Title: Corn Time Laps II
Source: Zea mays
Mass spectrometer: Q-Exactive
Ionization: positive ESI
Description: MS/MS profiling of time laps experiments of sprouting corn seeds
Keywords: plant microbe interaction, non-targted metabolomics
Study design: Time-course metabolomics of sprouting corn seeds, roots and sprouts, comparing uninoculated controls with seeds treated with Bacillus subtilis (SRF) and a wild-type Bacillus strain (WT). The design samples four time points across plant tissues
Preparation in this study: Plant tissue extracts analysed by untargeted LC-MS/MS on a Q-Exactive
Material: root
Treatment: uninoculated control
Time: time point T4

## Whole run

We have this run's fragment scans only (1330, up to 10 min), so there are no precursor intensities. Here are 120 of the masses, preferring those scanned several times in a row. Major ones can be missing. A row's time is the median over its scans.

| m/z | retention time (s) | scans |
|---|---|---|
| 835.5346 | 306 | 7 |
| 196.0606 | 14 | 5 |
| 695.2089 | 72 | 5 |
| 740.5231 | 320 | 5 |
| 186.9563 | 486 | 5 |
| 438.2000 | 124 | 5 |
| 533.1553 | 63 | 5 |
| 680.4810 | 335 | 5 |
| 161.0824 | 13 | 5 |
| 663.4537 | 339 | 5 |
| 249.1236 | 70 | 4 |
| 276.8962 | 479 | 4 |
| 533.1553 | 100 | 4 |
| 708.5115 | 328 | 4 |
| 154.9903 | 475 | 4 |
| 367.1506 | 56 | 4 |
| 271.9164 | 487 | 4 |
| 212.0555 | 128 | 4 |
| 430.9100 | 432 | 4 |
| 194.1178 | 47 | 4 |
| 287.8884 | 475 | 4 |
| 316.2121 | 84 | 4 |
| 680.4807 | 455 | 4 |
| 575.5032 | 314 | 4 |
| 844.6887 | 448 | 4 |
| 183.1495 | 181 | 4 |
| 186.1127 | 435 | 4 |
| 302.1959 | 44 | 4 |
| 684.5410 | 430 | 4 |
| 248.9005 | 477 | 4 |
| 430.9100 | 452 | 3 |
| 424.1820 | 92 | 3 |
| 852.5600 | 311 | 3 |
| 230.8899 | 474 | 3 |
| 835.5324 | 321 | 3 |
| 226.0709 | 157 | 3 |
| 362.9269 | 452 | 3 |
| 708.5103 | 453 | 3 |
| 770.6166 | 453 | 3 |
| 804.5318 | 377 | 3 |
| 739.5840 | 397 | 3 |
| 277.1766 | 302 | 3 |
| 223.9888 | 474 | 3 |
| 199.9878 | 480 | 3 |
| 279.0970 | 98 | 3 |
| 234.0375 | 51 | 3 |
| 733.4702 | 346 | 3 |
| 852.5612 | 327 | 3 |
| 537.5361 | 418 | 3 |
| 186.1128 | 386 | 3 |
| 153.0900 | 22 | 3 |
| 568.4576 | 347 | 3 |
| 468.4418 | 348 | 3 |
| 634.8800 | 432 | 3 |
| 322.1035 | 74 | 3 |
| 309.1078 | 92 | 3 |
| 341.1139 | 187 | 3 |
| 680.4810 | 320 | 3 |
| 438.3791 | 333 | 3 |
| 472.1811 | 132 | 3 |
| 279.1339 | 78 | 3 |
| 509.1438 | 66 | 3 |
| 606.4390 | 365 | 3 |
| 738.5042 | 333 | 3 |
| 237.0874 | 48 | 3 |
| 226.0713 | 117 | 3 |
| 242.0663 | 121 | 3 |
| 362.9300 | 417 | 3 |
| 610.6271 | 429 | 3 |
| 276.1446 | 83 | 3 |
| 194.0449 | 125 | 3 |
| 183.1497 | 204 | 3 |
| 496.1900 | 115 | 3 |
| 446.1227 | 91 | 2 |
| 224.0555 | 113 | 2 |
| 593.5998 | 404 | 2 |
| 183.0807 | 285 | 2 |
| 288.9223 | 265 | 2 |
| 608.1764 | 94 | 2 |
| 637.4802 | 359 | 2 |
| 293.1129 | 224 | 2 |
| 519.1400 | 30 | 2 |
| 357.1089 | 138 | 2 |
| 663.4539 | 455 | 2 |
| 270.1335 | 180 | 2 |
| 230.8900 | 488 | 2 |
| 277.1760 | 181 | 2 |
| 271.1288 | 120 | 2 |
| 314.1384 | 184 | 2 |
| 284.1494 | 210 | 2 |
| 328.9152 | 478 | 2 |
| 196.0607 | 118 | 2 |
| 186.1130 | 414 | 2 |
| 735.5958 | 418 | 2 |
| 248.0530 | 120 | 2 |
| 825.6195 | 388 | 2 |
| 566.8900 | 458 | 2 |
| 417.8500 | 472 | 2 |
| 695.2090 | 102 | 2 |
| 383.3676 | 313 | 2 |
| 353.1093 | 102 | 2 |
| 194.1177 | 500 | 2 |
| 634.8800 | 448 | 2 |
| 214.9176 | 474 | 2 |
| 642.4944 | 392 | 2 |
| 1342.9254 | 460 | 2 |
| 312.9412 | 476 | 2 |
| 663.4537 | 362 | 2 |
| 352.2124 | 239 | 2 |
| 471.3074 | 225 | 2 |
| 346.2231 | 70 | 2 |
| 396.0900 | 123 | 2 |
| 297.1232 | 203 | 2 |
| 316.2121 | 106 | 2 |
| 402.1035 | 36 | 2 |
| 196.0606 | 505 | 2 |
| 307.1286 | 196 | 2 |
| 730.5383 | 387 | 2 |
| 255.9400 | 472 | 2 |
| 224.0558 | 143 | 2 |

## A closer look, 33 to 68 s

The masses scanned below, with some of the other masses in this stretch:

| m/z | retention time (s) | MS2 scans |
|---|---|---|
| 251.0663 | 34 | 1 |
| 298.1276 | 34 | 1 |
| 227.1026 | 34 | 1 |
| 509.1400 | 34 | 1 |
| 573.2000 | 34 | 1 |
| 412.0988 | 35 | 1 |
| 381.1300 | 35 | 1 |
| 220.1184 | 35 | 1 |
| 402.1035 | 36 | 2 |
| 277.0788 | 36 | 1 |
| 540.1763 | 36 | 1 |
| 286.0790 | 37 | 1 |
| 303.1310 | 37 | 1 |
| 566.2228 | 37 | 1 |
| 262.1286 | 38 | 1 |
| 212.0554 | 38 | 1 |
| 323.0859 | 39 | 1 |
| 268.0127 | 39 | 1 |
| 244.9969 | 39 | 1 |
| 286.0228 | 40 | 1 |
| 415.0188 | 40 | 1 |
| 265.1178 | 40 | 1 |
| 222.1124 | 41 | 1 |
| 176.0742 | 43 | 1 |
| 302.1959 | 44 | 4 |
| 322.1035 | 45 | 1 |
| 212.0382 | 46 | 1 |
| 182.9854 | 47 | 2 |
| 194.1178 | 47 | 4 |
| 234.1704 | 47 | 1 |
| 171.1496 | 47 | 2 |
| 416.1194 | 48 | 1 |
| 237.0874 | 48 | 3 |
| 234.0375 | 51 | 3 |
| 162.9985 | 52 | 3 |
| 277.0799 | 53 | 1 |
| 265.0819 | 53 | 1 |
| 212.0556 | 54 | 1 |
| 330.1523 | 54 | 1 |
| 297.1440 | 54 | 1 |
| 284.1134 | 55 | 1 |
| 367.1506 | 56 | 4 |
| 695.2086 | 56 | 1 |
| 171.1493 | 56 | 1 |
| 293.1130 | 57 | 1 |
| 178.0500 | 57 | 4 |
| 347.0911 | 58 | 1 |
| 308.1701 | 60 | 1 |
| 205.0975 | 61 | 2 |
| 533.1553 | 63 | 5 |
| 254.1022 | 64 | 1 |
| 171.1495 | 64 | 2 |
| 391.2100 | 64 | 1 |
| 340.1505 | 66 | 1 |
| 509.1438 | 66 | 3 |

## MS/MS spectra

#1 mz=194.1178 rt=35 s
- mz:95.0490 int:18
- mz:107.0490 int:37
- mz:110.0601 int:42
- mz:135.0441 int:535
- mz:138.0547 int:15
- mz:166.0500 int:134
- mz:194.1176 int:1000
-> The ion is C11H16NO2+.
Peaks:
107.0490 = C7H7O+
110.0601 = C6H8NO+
135.0441 = C8H7O2+
194.1176 = C11H16NO2+ (precursor)

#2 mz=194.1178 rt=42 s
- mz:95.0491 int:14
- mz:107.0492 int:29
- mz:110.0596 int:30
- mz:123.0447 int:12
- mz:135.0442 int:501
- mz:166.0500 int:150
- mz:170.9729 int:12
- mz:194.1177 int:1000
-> The ion is C11H16NO2+.
Peaks:
107.0492 = C7H7O+
110.0596 = C6H8NO+
135.0442 = C8H7O2+
194.1177 = C11H16NO2+ (precursor)

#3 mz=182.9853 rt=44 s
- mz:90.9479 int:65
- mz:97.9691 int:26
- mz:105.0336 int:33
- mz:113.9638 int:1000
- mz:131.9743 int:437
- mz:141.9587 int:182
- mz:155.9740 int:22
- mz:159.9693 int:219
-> Reads as inorganic or metal-containing ion.

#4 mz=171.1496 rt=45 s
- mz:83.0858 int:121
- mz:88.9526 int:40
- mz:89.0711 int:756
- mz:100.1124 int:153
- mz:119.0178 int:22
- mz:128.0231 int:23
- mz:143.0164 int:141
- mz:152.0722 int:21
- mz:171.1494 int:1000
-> C9H19N2O+; most likely C9H18N2O as [M+H]+. No structure assigned.
Structure candidates for C9H18N2O [M+H]+, most likely first:
2-amino-N-cyclohexylpropanamide, CC(N)C(=O)NC1CCCCC1, p=4%
2-(methylamino)-N-(1-methylcyclopentyl)acetamide, CNCC(=O)NC1(C)CCCC1, p=4%
1-Cyclohexyl-3-ethylurea, CCNC(=O)NC1CCCCC1, p=4%
none of these, p=88%
Peaks:
83.0858 = C6H11+
89.0711 = C3H9N2O+
100.1124 = C6H14N+
171.1494 = C9H19N2O+ (precursor)

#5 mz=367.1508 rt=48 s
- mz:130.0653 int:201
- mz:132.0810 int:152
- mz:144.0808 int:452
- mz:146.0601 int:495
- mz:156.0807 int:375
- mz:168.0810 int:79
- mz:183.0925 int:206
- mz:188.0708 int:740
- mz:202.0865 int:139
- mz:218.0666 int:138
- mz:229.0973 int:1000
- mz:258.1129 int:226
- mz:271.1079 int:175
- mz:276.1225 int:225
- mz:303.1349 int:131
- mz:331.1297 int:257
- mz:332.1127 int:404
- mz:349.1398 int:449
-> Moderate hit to 1-beta-D-Glucopyranosyl-L-tryptophan, NC(Cc1cn(C2OC(CO)C(O)C(O)C2O)c2ccccc12)C(=O)O; C17H22N2O7 as [M+H]+. The formula is firmer than the structure. Class: Nucleoside and nucleotide analogues.
Peaks:
130.0653 = C9H8N+
132.0810 = C9H10N+
144.0808 = C10H10N+
146.0601 = C9H8NO+
156.0807 = C11H10N+
168.0810 = C12H10N+
183.0925 = C12H11N2+
188.0708 = C11H10NO2+
202.0865 = C12H12NO2+
218.0666 = C8H12NO6+
229.0973 = C13H13N2O2+
258.1129 = C15H16NO3+
276.1225 = C15H18NO4+
303.1349 = C16H19N2O4+
332.1127 = C17H18NO6+

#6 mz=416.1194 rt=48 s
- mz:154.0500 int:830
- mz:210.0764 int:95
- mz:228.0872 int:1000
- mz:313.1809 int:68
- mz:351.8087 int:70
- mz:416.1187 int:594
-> Ranked ion formulas (unconfirmed): C17H22NO11+, score 0.84. If C17H22NO11+: assigned product ions: 228.0872 C10H14NO5+, 210.0764 C10H12NO4+, 154.0500 C7H8NO3+.

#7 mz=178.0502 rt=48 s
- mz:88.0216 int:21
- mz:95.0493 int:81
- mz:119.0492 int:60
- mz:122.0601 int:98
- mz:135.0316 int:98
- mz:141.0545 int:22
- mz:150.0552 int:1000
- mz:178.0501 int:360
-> The ion is C9H8NO3+. Possibly formed in the source.
Peaks:
95.0493 = C6H7O+
119.0492 = C8H7O+
122.0601 = C7H8NO+
150.0552 = C8H8NO2+
178.0501 = C9H8NO3+ (precursor)

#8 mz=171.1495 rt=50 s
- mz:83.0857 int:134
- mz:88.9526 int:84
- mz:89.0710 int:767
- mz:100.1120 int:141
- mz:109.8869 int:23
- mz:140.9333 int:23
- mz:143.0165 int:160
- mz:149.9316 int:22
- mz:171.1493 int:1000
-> C9H19N2O+; most likely C9H18N2O as [M+H]+. No structure assigned.
Structure candidates for C9H18N2O [M+H]+, most likely first:
2-amino-N-cyclohexylpropanamide, CC(N)C(=O)NC1CCCCC1, p=4%
2-(methylamino)-N-(1-methylcyclopentyl)acetamide, CNCC(=O)NC1(C)CCCC1, p=4%
1-Cyclohexyl-3-ethylurea, CCNC(=O)NC1CCCCC1, p=4%
none of these, p=88%
Peaks:
83.0857 = C6H11+
89.0710 = C3H9N2O+
100.1120 = C6H14N+
171.1493 = C9H19N2O+ (precursor)

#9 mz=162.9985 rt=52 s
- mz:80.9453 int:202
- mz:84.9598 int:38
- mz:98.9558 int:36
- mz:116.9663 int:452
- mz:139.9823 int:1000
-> Reads as inorganic or metal-containing ion.

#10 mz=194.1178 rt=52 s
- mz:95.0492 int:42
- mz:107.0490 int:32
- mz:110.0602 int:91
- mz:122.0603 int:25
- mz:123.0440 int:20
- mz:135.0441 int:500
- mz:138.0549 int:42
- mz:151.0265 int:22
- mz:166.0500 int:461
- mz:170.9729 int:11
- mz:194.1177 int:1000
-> The ion is C11H16NO2+.
Peaks:
95.0492 = C6H7O+
107.0490 = C7H7O+
110.0602 = C6H8NO+
122.0603 = C7H8NO+
135.0441 = C8H7O2+
138.0549 = C7H8NO2+
194.1177 = C11H16NO2+ (precursor)

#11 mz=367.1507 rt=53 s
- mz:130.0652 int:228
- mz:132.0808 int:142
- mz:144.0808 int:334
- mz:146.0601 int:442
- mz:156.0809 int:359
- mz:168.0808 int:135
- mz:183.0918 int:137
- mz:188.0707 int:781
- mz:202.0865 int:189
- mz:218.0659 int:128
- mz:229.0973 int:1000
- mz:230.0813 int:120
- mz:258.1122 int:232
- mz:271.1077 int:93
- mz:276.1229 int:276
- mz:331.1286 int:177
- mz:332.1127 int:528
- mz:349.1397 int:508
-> [M+H]+ of C17H22N2O7. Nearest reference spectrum 1-beta-D-Glucopyranosyl-L-tryptophan, C1(O)C(CO)OC(n2cc(CC(N)C(=O)O)c3ccccc32)C(O)C1O; the fit is partial, so an isomer is as likely. Belongs to Nucleosides, nucleotides, and analogues > Nucleoside and nucleotide analogues.
Peaks:
130.0652 = C9H8N+
132.0808 = C9H10N+
144.0808 = C10H10N+
146.0601 = C9H8NO+
156.0809 = C11H10N+
168.0808 = C12H10N+
183.0918 = C12H11N2+
188.0707 = C11H10NO2+
202.0865 = C12H12NO2+
218.0659 = C8H12NO6+
229.0973 = C13H13N2O2+
230.0813 = C13H12NO3+
258.1122 = C15H16NO3+
276.1229 = C15H18NO4+
332.1127 = C17H18NO6+

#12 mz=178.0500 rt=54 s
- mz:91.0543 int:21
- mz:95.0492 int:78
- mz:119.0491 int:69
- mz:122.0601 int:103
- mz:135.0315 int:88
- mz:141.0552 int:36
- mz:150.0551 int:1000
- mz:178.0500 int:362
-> The ion is C9H8NO3+.
Peaks:
95.0492 = C6H7O+
119.0491 = C8H7O+
122.0601 = C7H8NO+
150.0551 = C8H8NO2+
178.0500 = C9H8NO3+ (precursor)

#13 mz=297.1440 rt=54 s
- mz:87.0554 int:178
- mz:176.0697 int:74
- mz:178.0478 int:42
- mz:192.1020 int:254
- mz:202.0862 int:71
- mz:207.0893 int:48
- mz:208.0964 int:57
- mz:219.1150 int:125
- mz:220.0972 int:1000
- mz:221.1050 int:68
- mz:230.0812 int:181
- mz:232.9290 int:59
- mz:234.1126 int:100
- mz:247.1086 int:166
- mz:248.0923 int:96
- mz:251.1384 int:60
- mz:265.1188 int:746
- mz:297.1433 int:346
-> Best ion formula, uncertain: C14H21N2O5+. This ion alone may not settle the call.
Peaks:
87.0554 = C3H7N2O+
176.0697 = C10H10NO2+
192.1020 = C11H14NO2+
202.0862 = C12H12NO2+
208.0964 = C11H14NO3+
220.0972 = C12H14NO3+
230.0812 = C13H12NO3+
234.1126 = C13H16NO3+
247.1086 = C13H15N2O3+
248.0923 = C13H14NO4+
251.1384 = C13H19N2O3+
265.1188 = C13H17N2O4+
297.1433 = C14H21N2O5+ (precursor)

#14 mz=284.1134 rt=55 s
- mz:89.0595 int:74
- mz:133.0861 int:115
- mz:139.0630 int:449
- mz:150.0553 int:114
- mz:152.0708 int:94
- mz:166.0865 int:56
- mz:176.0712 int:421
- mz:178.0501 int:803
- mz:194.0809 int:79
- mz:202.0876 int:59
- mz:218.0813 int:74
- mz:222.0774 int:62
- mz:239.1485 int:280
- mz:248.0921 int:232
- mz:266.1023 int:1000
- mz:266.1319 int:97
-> Best ion formula, uncertain: C13H18NO6+.
Peaks:
89.0595 = C4H9O2+
133.0861 = C6H13O3+
139.0630 = C7H9NO2+•
150.0553 = C8H8NO2+
152.0708 = C8H10NO2+
166.0865 = C9H12NO2+
176.0712 = C10H10NO2+
178.0501 = C9H8NO3+
194.0809 = C10H12NO3+
218.0813 = C12H12NO3+
248.0921 = C13H14NO4+
266.1023 = C13H16NO5+

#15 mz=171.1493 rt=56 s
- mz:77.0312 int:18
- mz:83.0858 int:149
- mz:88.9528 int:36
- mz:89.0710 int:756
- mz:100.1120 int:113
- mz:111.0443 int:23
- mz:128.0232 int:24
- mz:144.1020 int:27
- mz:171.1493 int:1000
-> C9H19N2O+; most likely C9H18N2O as [M+H]+. No structure assigned.
Structure candidates for C9H18N2O [M+H]+, most likely first:
2-amino-N-cyclohexylpropanamide, CC(N)C(=O)NC1CCCCC1, p=4%
2-(methylamino)-N-(1-methylcyclopentyl)acetamide, CNCC(=O)NC1(C)CCCC1, p=4%
1-Cyclohexyl-3-ethylurea, CCNC(=O)NC1CCCCC1, p=4%
none of these, p=88%
Peaks:
83.0858 = C6H11+
89.0710 = C3H9N2O+
100.1120 = C6H14N+
171.1493 = C9H19N2O+ (precursor)

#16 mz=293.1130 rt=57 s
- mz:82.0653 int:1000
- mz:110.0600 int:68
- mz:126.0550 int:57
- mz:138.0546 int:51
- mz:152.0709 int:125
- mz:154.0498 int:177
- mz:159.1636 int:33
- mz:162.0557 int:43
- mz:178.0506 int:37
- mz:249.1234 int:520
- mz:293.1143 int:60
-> C14H17N2O5+; most likely C14H16N2O5 as [M+H]+. No structure assigned.
Peaks:
82.0653 = C5H8N+
110.0600 = C6H8NO+
126.0550 = C6H8NO2+
138.0546 = C7H8NO2+
152.0709 = C8H10NO2+
154.0498 = C7H8NO3+
162.0557 = C9H8NO2+
249.1234 = C13H17N2O3+
293.1143 = C14H17N2O5+ (precursor)

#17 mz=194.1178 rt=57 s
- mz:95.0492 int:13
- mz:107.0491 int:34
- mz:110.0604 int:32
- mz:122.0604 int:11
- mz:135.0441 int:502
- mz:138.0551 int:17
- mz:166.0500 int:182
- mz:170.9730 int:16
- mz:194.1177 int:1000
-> The ion is C11H16NO2+.
Peaks:
107.0491 = C7H7O+
110.0604 = C6H8NO+
135.0441 = C8H7O2+
194.1177 = C11H16NO2+ (precursor)

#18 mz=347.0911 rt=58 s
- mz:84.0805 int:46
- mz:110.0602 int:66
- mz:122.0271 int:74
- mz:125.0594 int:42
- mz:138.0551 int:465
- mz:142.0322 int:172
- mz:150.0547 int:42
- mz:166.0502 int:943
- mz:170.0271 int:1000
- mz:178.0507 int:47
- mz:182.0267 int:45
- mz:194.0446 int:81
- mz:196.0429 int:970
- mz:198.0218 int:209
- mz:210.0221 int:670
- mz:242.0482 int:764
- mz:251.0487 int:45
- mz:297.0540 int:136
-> C13H19N2O7S+; most likely C13H18N2O7S as [M+H]+. No structure assigned.
Peaks:
84.0805 = C5H10N+
110.0602 = C6H8NO+
122.0271 = C3H8NO2S+
125.0594 = C7H9O2+
138.0551 = C7H8NO2+
142.0322 = C6H8NOS+
150.0547 = C8H8NO2+
166.0502 = C8H8NO3+
170.0271 = C7H8NO2S+
178.0507 = C9H8NO3+
182.0267 = C8H8NO2S+
194.0446 = C9H8NO4+
196.0429 = C9H10NO2S+
198.0218 = C8H8NO3S+
210.0221 = C9H8NO3S+
242.0482 = C10H12NO4S+
251.0487 = C11H11N2O3S+
297.0540 = C12H13N2O5S+

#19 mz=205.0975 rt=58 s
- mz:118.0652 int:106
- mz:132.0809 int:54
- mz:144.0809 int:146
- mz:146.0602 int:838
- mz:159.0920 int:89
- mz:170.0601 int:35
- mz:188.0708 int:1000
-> Level 2: Tryptophan | C11H12N2O2 | [M+H]+ | NC(Cc1c[nH]c2ccccc12)C(=O)O The spectrum does not separate it from O=C(O)CNCc1c[nH]c2ccccc12. Belongs to Organoheterocyclic compounds / Indoles and derivatives.
Peaks:
118.0652 = C8H8N+
132.0809 = C9H10N+
144.0809 = C10H10N+
146.0602 = C9H8NO+
159.0920 = C10H11N2+
170.0601 = C11H8NO+
188.0708 = C11H10NO2+

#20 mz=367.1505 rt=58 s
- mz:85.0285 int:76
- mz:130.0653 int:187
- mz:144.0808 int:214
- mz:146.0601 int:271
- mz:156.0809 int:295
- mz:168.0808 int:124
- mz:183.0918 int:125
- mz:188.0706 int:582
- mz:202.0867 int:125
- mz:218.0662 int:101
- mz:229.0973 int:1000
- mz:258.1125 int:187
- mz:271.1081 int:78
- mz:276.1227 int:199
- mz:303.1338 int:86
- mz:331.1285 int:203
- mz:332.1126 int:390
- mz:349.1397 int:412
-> C17H22N2O7, [M+H]+: 1-beta-D-Glucopyranosyl-L-tryptophan or an isomer (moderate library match). NC(Cc1cn(C2OC(CO)C(O)C(O)C2O)c2ccccc12)C(=O)O. Class: Nucleoside and nucleotide analogues.
Peaks:
85.0285 = C4H5O2+
130.0653 = C9H8N+
144.0808 = C10H10N+
146.0601 = C9H8NO+
156.0809 = C11H10N+
168.0808 = C12H10N+
183.0918 = C12H11N2+
188.0706 = C11H10NO2+
202.0867 = C12H12NO2+
218.0662 = C8H12NO6+
229.0973 = C13H13N2O2+
258.1125 = C15H16NO3+
276.1227 = C15H18NO4+
303.1338 = C16H19N2O4+
332.1126 = C17H18NO6+

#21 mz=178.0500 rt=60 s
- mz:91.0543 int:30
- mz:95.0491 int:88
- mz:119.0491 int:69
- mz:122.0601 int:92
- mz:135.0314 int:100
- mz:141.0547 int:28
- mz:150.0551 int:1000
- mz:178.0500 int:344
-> The ion is C9H8NO3+.
Peaks:
95.0491 = C6H7O+
119.0491 = C8H7O+
122.0601 = C7H8NO+
150.0551 = C8H8NO2+
178.0500 = C9H8NO3+ (precursor)

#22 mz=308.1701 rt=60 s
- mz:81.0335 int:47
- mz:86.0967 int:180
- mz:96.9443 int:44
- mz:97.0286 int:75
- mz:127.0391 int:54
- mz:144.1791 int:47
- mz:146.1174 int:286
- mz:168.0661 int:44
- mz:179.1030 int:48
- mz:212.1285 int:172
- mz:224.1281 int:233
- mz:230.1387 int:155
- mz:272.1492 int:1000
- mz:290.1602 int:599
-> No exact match. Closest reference: a known compound, CC(C)CC(NC(C=O)C(O)C(O)C(O)CO)C(=O)O ([M+H]+ 294.1547), shifted by +14.0157 (+CH2). 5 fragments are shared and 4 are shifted. That gives C13H25NO7 ([M+H]+). The formula is firmer than the structure.
Peaks:
86.0967 = C5H12N+
97.0286 = C5H5O2+
127.0391 = C6H7O3+
146.1174 = C7H16NO2+
212.1285 = C11H18NO3+
224.1281 = C12H18NO3+
230.1387 = C11H20NO4+
272.1492 = C13H22NO5+
290.1602 = C13H24NO6+

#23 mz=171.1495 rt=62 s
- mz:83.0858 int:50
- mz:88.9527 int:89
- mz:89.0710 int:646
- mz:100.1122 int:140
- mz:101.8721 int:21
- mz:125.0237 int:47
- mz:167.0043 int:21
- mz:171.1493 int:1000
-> C9H19N2O+; most likely C9H18N2O as [M+H]+. No structure assigned.
Structure candidates for C9H18N2O [M+H]+, most likely first:
2-amino-N-cyclohexylpropanamide, CC(N)C(=O)NC1CCCCC1, p=4%
2-(methylamino)-N-(1-methylcyclopentyl)acetamide, CNCC(=O)NC1(C)CCCC1, p=4%
1-Cyclohexyl-3-ethylurea, CCNC(=O)NC1CCCCC1, p=4%
none of these, p=88%
Peaks:
83.0858 = C6H11+
89.0710 = C3H9N2O+
100.1122 = C6H14N+
171.1493 = C9H19N2O+ (precursor)

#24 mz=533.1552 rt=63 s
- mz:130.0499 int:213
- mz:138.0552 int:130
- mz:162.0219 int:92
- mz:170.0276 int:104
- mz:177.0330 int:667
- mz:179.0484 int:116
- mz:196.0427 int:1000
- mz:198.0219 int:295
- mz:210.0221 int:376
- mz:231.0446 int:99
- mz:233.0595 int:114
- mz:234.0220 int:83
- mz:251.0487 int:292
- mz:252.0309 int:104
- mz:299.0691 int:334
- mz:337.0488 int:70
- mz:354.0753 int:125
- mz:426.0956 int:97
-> C20H29N4O11S+; most likely C20H28N4O11S as [M+H]+. No structure assigned. Likely class: Carboxylic acids and derivatives.
Peaks:
130.0499 = C5H8NO3+
138.0552 = C7H8NO2+
162.0219 = C5H8NO3S+
170.0276 = C7H8NO2S+
196.0427 = C9H10NO2S+
198.0219 = C8H8NO3S+
210.0221 = C9H8NO3S+
234.0220 = C11H8NO3S+
299.0691 = C12H15N2O5S+
337.0488 = C14H13N2O6S+
354.0753 = C14H16N3O6S+
426.0956 = C17H20N3O8S+

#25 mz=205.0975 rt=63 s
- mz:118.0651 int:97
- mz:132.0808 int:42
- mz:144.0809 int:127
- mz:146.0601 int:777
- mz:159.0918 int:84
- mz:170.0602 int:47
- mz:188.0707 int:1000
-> Neutral formula C11H12N2O2 ([M+H]+); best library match Tryptophan, SMILES NC(Cc1c[nH]c2ccccc12)C(=O)O. Could also be O=C(O)CNCc1c[nH]c2ccccc12. Class: Organoheterocyclic compounds / Indoles and derivatives.
Peaks:
118.0651 = C8H8N+
132.0808 = C9H10N+
144.0809 = C10H10N+
146.0601 = C9H8NO+
159.0918 = C10H11N2+
170.0602 = C11H8NO+
188.0707 = C11H10NO2+

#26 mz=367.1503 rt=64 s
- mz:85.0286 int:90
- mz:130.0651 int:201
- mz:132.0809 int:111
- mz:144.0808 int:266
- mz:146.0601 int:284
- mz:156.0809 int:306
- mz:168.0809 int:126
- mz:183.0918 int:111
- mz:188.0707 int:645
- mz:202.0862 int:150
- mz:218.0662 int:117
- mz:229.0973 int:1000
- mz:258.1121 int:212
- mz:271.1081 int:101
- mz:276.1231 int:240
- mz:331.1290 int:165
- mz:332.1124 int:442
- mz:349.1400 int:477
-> C17H22N2O7, [M+H]+: 1-beta-D-Glucopyranosyl-L-tryptophan or an isomer (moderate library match). NC(Cc1cn(C2OC(CO)C(O)C(O)C2O)c2ccccc12)C(=O)O. Compound class: Nucleosides, nucleotides, and analogues > Nucleoside and nucleotide analogues.
Peaks:
85.0286 = C4H5O2+
130.0651 = C9H8N+
132.0809 = C9H10N+
144.0808 = C10H10N+
146.0601 = C9H8NO+
156.0809 = C11H10N+
168.0809 = C12H10N+
183.0918 = C12H11N2+
188.0707 = C11H10NO2+
202.0862 = C12H12NO2+
218.0662 = C8H12NO6+
229.0973 = C13H13N2O2+
258.1121 = C15H16NO3+
276.1231 = C15H18NO4+
332.1124 = C17H18NO6+

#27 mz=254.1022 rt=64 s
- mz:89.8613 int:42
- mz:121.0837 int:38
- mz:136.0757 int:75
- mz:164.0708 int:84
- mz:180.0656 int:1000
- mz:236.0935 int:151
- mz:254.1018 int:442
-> C12H16NO5+; most likely C12H15NO5 as [M+H]+. No structure assigned.
Peaks:
136.0757 = C8H10NO+
164.0708 = C9H10NO2+
180.0656 = C9H10NO3+
254.1018 = C12H16NO5+ (precursor)

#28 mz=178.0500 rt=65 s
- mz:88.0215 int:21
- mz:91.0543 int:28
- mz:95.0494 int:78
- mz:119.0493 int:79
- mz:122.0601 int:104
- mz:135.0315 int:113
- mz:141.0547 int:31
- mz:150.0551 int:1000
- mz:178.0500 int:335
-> The ion is C9H8NO3+.
Peaks:
95.0494 = C6H7O+
119.0493 = C8H7O+
122.0601 = C7H8NO+
135.0315 = C7H5NO2+•
150.0551 = C8H8NO2+
178.0500 = C9H8NO3+ (precursor)

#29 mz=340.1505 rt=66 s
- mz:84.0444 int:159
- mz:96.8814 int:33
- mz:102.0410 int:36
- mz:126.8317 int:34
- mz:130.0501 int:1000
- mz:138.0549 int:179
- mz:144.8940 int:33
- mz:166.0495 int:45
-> The ion is C15H22N3O6+. Likely class: Carboxylic acids and derivatives.
Peaks:
84.0444 = C4H6NO+
130.0501 = C5H8NO3+
138.0549 = C7H8NO2+
166.0495 = C8H8NO3+

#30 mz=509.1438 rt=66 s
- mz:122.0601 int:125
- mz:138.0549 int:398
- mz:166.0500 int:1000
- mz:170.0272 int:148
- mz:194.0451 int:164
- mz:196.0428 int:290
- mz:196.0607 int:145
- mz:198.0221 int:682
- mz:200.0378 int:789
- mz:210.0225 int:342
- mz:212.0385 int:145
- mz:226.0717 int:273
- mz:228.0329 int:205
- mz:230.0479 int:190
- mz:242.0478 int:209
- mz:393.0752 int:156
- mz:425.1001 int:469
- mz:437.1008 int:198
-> Ranked ion formulas (unconfirmed): C19H29N2O12S+, score 0.23. Low-mass fragments fit 138.0549 C7H8NO2+, 122.0601 C7H8NO+.

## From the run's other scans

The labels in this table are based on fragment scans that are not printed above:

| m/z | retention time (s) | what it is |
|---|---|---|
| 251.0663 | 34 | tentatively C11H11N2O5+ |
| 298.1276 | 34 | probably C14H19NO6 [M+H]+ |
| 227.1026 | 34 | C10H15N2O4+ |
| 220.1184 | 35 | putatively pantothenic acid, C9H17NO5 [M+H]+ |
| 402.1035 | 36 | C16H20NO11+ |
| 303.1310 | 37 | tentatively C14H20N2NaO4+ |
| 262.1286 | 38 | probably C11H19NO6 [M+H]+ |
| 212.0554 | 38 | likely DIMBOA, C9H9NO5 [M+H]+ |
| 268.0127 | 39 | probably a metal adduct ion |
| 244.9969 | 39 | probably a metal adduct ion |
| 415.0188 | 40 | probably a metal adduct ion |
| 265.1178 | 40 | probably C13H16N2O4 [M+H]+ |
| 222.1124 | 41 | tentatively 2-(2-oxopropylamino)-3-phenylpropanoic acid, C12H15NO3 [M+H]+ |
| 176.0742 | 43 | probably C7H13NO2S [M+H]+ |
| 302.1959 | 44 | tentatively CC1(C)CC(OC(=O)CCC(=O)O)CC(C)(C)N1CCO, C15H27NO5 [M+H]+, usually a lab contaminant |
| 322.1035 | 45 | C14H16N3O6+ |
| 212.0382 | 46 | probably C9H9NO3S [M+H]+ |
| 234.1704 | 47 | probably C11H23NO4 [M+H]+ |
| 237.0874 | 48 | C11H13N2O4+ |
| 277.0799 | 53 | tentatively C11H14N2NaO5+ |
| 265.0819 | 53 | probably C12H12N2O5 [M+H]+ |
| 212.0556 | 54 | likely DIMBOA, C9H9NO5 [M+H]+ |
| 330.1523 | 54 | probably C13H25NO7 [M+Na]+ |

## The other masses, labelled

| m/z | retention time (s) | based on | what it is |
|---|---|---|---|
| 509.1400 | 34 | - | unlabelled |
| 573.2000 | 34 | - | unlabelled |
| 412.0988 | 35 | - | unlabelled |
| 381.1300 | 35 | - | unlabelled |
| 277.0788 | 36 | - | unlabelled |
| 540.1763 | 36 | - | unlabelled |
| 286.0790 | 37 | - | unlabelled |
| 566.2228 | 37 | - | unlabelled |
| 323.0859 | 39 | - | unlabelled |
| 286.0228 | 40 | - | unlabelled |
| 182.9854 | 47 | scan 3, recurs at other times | probably an inorganic or metal-containing ion (perhaps background, or a peak's tail) |
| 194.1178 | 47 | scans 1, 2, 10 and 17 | C11H16NO2+ |
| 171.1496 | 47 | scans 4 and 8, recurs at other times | probably C9H18N2O [M+H]+ (perhaps background, or a peak's tail) |
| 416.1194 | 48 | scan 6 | unlabelled |
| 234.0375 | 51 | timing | probably [M+Na]+ of the molecule that gives 212.0556 (likely DIMBOA) |
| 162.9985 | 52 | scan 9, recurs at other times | probably an inorganic or metal-containing ion (perhaps background, or a peak's tail) |
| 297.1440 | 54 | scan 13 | tentatively C14H21N2O5+ |
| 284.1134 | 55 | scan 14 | tentatively C13H18NO6+ |
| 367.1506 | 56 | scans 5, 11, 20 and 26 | tentatively 1-beta-D-Glucopyranosyl-L-tryptophan or an isomer, C17H22N2O7 [M+H]+ |
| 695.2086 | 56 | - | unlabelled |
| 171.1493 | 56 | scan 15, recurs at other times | probably C9H18N2O [M+H]+ (perhaps background, or a peak's tail) |
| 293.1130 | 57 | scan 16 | probably C14H16N2O5 [M+H]+ |
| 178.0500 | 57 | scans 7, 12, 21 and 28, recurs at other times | C9H8NO3+ (perhaps background, or a peak's tail) |
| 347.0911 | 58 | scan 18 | probably C13H18N2O7S [M+H]+ |
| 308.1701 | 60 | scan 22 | probably C13H25NO7 [M+H]+ |
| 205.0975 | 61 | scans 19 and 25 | putatively Tryptophan or an isomer, C11H12N2O2 [M+H]+ |
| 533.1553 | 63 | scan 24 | probably C20H28N4O11S [M+H]+ |
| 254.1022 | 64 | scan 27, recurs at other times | probably C12H15NO5 [M+H]+ (perhaps background, or a peak's tail) |
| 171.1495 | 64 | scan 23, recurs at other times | probably C9H18N2O [M+H]+ (perhaps background, or a peak's tail) |
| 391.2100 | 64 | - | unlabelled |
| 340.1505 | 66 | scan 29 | C15H22N3O6+ |
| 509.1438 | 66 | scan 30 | unlabelled |

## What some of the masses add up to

- At 54 s, 2 masses probably come from one molecule, likely DIMBOA (C9H9NO5): 212.0556 [M+H]+ and 234.0375 [M+Na]+.